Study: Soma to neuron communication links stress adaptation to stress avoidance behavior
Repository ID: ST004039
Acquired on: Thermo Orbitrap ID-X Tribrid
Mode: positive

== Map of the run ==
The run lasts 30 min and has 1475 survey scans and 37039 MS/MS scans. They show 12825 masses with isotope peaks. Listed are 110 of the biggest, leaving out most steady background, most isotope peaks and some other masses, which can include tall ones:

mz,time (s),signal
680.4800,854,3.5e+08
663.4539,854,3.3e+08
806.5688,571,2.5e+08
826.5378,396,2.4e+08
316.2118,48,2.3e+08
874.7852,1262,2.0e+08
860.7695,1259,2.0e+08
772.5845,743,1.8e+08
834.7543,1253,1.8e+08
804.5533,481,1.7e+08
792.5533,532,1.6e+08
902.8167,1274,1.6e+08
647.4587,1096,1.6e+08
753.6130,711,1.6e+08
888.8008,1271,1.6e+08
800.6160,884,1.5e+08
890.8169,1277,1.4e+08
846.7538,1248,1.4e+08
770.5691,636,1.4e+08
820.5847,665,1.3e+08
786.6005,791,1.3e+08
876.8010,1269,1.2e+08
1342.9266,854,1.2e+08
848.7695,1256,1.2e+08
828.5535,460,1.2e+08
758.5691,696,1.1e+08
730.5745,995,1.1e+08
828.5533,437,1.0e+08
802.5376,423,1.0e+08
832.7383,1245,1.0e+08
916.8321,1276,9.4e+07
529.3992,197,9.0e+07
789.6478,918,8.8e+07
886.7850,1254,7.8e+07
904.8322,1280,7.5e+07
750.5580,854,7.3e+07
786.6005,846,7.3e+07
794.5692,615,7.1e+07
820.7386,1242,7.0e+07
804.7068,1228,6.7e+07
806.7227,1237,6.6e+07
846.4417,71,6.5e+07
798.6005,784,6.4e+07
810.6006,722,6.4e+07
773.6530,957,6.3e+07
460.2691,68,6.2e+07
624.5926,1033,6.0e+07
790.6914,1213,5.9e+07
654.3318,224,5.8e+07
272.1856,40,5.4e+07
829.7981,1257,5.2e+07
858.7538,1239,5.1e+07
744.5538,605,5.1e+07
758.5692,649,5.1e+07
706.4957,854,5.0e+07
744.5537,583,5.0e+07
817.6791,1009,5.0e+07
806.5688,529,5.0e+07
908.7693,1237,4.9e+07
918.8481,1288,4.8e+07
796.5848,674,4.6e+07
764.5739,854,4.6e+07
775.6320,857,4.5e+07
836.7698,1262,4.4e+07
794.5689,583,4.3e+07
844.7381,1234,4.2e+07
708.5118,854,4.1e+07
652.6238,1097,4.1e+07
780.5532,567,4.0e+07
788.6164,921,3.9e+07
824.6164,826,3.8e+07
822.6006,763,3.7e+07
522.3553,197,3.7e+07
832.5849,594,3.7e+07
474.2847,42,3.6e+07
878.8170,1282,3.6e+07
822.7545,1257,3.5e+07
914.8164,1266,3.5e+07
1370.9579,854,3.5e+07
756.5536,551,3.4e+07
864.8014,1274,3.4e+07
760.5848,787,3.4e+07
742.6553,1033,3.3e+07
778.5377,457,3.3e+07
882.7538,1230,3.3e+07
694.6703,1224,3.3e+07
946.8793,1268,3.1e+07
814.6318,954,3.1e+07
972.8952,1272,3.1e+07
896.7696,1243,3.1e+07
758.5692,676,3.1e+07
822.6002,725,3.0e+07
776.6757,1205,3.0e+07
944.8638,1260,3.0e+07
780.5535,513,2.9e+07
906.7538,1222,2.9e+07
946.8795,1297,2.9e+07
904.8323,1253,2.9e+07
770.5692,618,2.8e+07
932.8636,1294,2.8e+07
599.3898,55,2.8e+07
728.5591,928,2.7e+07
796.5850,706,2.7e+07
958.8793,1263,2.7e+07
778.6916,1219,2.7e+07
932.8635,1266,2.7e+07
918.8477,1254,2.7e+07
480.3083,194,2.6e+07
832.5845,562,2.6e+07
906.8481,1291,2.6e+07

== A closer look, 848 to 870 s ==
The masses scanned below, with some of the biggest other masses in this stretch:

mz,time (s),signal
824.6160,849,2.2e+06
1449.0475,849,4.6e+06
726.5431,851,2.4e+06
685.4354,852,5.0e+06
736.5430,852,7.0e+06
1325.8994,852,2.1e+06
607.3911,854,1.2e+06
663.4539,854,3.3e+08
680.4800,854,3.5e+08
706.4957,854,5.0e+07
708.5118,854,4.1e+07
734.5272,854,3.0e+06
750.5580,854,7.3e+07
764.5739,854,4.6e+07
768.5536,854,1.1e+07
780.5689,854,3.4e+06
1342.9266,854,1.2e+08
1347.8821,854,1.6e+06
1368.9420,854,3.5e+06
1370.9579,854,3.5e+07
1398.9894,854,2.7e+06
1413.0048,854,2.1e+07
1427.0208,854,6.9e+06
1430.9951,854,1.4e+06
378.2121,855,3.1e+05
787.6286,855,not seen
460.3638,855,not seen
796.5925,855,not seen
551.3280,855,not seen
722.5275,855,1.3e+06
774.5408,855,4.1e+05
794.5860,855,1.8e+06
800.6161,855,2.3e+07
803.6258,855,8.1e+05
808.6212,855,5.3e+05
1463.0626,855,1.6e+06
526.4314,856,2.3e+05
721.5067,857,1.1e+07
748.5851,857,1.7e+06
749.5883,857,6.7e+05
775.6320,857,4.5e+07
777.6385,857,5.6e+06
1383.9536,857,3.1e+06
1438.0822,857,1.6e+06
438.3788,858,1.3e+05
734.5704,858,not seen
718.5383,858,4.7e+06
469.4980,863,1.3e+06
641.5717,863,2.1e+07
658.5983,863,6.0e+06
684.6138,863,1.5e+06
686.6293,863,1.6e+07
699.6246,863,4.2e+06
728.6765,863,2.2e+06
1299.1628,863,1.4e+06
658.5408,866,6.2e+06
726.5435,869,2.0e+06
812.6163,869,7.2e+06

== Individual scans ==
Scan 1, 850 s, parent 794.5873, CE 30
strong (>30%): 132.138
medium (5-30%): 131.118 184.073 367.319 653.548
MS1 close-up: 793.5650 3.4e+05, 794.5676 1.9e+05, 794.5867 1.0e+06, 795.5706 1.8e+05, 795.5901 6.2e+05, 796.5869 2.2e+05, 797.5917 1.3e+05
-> By mass alone: 132.138 C7H18NO+, 131.118 C6H15N2O+. No confident formula. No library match.

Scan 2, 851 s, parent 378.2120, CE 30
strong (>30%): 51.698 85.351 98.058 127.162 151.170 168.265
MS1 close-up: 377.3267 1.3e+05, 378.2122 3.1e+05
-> Tentative composition C17H32NO8+. A better scan would help confirm this. Much of the strong signal is not assigned to this ion.

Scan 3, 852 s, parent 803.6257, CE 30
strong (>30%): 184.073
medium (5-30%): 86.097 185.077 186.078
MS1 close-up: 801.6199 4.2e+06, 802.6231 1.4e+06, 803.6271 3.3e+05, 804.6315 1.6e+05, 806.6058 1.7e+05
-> Tentative composition C44H88N2O8P+. Another ion of the same compound would help confirm this.
Annotated peaks: 184.073 = C5H15NO4P+ | 86.097 = C5H12N+

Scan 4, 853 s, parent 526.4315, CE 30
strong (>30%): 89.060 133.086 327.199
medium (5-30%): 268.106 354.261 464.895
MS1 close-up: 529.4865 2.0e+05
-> Likely formula C27H56O8 ([M+NH4]+, ion C27H60NO8+). Class: Organooxygen compounds.

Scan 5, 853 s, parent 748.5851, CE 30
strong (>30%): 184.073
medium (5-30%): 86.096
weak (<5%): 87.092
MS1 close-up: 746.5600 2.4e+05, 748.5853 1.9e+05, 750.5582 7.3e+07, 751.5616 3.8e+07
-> phosphatidylcholine; PC 33:0; C41H82NO8P; [M+H]+. Only the total of carbons and double bonds is known.
Annotated peaks: 184.073 = C5H15NO4P+ | 86.096 = C5H12N+

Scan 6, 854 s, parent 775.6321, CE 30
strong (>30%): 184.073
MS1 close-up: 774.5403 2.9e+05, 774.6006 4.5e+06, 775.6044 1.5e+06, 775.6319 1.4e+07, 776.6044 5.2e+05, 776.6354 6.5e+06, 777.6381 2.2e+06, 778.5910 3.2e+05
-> Probably SM 38:1;O3, C43H88N2O7P, as [M]+.
Annotated peaks: 184.073 = C5H15NO4P+

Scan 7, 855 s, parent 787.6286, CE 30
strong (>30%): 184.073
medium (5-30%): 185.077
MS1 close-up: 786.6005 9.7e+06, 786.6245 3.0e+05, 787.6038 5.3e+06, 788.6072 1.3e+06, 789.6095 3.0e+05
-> Tentative composition C44H88N2O7P+.
Annotated peaks: 184.073 = C5H15NO4P+

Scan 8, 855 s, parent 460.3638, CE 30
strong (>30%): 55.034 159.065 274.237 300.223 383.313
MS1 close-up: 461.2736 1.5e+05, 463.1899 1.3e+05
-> Tentative composition C25H50NO6+.

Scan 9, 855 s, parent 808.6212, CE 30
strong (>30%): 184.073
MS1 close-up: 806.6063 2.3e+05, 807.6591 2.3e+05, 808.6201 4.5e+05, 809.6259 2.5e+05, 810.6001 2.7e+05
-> Tentative composition C47H87NO7P+.
Annotated peaks: 184.073 = C5H15NO4P+

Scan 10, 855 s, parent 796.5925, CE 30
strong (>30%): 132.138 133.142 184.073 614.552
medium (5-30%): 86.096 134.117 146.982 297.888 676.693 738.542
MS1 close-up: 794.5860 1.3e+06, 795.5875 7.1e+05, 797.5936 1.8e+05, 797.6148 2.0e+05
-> By mass alone: 134.117 C6H16NO2+, 132.138 C7H18NO+, 86.096 C5H12N+. No confident formula. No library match.

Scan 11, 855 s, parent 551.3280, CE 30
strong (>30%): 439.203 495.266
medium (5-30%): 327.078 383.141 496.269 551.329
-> [M+H]+ of C34H47O4P; best candidate, uncertain: bis(2,4-ditert-butylphenyl) phenyl phosphate, CC(C)(C)c1ccc(OP(=O)(Oc2ccccc2)Oc2ccc(C(C)(C)C)cc2C(C)(C)C)c(C(C)(C)C)c1. Class: Organic phosphoric acids and derivatives.
Annotated peaks: 551.329 = precursor | 495.266 = C30H40O4P+ (C4H8 lost) | 439.203 = C26H32O4P+ (C8H16 lost) | 383.141 = C22H24O4P+ (C12H24 lost) | 327.078 = C18H16O4P+
Possible structures for C34H47O4P [M+H]+ (probability): 0.55 bis(2,4-ditert-butylphenyl) phenyl phosphate, CC(C)(C)c1ccc(OP(=O)(Oc2ccccc2)Oc2ccc(C(C)(C)C)cc2C(C)(C)C)c(C(C)(C)C)c1 | 0.45 not listed

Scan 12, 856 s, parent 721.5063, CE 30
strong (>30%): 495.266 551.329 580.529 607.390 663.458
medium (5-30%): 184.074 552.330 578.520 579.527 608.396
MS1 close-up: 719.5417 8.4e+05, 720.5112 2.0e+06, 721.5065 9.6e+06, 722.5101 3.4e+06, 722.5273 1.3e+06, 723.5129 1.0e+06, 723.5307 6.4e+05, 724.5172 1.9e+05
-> Tentative composition C44H70N2O4P+. Another ion of the same compound would help confirm this.
Annotated peaks: 607.390 = C38H56O4P+ (C6H14N2 lost) | 551.329 = C34H48O4P+ (C10H22N2 lost) | 495.266 = C30H40O4P+ | 184.074 = C5H15NO4P+

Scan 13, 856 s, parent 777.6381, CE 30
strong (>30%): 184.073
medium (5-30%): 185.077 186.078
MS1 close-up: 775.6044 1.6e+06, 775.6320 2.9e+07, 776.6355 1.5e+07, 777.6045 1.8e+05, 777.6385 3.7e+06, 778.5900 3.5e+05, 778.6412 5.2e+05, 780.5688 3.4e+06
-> Tentative composition C43H88N2O7P+. The selected precursor is its M+2 isotope peak.

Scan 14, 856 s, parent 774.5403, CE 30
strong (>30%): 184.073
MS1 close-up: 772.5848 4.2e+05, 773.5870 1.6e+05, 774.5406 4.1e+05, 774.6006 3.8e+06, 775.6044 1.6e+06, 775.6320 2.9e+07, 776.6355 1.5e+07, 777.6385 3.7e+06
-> Tentative composition C43H78NNaO7P+. Another ion of the same compound would help confirm this. The spectrum may be mixed.

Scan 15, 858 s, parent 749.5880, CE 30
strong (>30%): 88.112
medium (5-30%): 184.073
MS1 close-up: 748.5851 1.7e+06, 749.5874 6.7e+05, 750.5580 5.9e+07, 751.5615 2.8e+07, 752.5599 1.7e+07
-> Probably PC 33:0, C41H82NO8P, as [M+H]+. The selected precursor is its M+1 isotope peak.

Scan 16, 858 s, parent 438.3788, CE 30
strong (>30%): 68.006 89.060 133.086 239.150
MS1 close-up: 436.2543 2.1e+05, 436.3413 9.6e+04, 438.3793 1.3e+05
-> Tentative composition C23H52NO6+. A better scan would help confirm this.

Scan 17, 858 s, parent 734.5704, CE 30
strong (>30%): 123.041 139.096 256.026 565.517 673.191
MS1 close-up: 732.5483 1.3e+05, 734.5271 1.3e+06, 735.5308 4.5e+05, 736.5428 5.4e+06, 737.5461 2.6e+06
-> Tentative composition C40H81NO8P+. A better scan would help confirm this. Much of the strong signal is not assigned to this ion.

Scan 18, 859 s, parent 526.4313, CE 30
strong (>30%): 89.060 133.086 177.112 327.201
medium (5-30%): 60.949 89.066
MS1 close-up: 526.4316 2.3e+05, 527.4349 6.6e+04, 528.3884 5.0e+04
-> Likely formula C27H56O8 ([M+NH4]+, ion C27H60NO8+). Class: Organooxygen compounds.
Annotated peaks: 327.201 = C14H31O8+ (C13H29N lost)
Possible structures for C27H56O8 [M+NH4]+ (probability): 0.19 CCCCCCCCCCCCCOCCOCCOCCOCCOCCOCCOCCO | 0.10 CCCCCCCCCCCC(C)OCCOCCOCCOCCOCCOCCOCCO (in silico) | 0.71 not listed

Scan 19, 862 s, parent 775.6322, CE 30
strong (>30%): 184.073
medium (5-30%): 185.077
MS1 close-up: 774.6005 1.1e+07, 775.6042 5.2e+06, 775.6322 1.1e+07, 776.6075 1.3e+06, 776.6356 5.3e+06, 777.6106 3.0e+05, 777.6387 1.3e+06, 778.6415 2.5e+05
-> Probably SM 38:1;O3, C43H88N2O7P, as [M]+.
Annotated peaks: 184.073 = C5H15NO4P+

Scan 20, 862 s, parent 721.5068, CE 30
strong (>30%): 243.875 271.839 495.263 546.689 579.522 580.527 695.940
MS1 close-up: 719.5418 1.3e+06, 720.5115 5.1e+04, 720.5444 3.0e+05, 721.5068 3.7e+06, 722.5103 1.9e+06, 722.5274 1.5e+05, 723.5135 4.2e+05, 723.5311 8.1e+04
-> Tentative composition C44H70N2O4P+. Another ion of the same compound would help confirm this.

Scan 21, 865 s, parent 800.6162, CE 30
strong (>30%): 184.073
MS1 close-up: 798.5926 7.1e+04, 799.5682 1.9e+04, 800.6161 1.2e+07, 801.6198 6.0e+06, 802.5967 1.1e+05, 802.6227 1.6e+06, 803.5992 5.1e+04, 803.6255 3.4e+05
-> Likely formula C45H86NO8P ([M+H]+, ion C45H87NO8P+). Class: Glycerophospholipids.
Annotated peaks: 184.073 = C5H15NO4P+

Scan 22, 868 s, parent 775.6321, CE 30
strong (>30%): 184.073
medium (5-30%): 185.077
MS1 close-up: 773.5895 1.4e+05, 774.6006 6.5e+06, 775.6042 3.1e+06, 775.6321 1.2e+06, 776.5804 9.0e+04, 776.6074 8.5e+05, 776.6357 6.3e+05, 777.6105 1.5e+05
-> Probably SM 38:1;O3, C43H88N2O7P, as [M]+. The spectrum may be mixed.
Annotated peaks: 184.073 = C5H15NO4P+

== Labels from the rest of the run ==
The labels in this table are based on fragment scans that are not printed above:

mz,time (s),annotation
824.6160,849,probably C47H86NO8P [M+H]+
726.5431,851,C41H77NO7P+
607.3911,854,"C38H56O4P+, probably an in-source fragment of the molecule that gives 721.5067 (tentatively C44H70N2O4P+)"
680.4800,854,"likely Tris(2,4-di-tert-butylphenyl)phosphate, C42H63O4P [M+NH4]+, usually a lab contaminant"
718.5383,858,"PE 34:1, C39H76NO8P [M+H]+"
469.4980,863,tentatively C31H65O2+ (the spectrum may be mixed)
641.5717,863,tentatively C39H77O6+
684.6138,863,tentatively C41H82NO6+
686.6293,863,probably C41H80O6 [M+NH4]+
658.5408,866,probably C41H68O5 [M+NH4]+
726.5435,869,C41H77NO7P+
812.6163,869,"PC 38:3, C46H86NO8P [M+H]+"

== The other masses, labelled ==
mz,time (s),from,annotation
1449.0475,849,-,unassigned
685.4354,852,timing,"probably [M+Na]+ of the molecule that gives 680.4800 (likely Tris(2,4-di-tert-butylphenyl)phosphate), usually a lab contaminant"
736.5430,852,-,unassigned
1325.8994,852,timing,"probably [2M+H]+ of the molecule that gives 680.4800 (likely Tris(2,4-di-tert-butylphenyl)phosphate), usually a lab contaminant"
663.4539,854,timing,"probably [M+H]+ of the molecule that gives 680.4800 (likely Tris(2,4-di-tert-butylphenyl)phosphate), usually a lab contaminant"
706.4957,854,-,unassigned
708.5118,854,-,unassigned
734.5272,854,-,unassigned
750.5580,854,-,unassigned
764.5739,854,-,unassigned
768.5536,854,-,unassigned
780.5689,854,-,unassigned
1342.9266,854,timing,"probably [2M+NH4]+ of the molecule that gives 680.4800 (likely Tris(2,4-di-tert-butylphenyl)phosphate), usually a lab contaminant"
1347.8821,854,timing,"probably [2M+Na]+ of the molecule that gives 680.4800 (likely Tris(2,4-di-tert-butylphenyl)phosphate), usually a lab contaminant"
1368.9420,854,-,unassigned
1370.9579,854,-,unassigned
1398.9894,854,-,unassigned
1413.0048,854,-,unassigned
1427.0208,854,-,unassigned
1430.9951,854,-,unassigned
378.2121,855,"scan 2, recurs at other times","tentatively C17H32NO8+ (the spectrum may be mixed) (perhaps background, or a peak's tail)"
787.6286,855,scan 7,"tentatively C44H88N2O7P+ (not in the survey scan, so doubtful)"
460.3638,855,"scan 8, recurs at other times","tentatively C25H50NO6+ (not in the survey scan, so doubtful) (perhaps background, or a peak's tail)"
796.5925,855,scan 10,unassigned
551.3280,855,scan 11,"tentatively bis(2,4-ditert-butylphenyl) phenyl phosphate, C34H47O4P [M+H]+, usually a lab contaminant (not in the survey scan, so doubtful)"
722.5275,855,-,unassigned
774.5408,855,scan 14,tentatively C43H78NNaO7P+ (the spectrum may be mixed)
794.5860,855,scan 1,unassigned
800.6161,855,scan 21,probably C45H86NO8P [M+H]+
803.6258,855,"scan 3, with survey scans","probably an isotope peak of 800.6161, and not the ion that its scan alone suggests"
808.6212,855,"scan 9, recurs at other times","tentatively C47H87NO7P+ (perhaps background, or a peak's tail)"
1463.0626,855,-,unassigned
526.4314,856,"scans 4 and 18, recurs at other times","probably C27H56O8 [M+NH4]+ (perhaps background, or a peak's tail)"
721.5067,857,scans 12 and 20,tentatively C44H70N2O4P+
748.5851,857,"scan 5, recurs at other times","PC 33:0, C41H82NO8P [M+H]+ (perhaps background, or a peak's tail)"
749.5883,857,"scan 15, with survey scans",probably an isotope peak of 748.5851
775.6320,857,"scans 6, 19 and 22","likely SM 38:1;O3, C43H88N2O7P [M]+"
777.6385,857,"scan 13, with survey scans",probably an isotope peak of 775.6320
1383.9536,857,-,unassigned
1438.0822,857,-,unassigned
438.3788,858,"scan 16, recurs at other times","tentatively C23H52NO6+ (perhaps background, or a peak's tail)"
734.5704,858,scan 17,"tentatively C40H81NO8P+ (the spectrum may be mixed) (not in the survey scan, so doubtful)"
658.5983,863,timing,probably [M+NH4]+ of the molecule that gives 641.5717 (tentatively C39H76O6)
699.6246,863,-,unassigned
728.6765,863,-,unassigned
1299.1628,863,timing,probably [2M+NH4]+ of the molecule that gives 641.5717 (tentatively C39H76O6)

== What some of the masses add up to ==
- At 854 s, 6 masses probably come from one molecule, likely Tris(2,4-di-tert-butylphenyl)phosphate (C42H63O4P), usually a lab contaminant: 680.4800 [M+NH4]+, 663.4539 [M+H]+, 685.4354 [M+Na]+, 1325.8994 [2M+H]+, 1347.8821 [2M+Na]+ and 1342.9266 [2M+NH4]+.
- At 863 s, 3 masses probably come from one molecule, C39H76O6: 641.5717 [M+H]+, 658.5983 [M+NH4]+ and 1299.1628 [2M+NH4]+.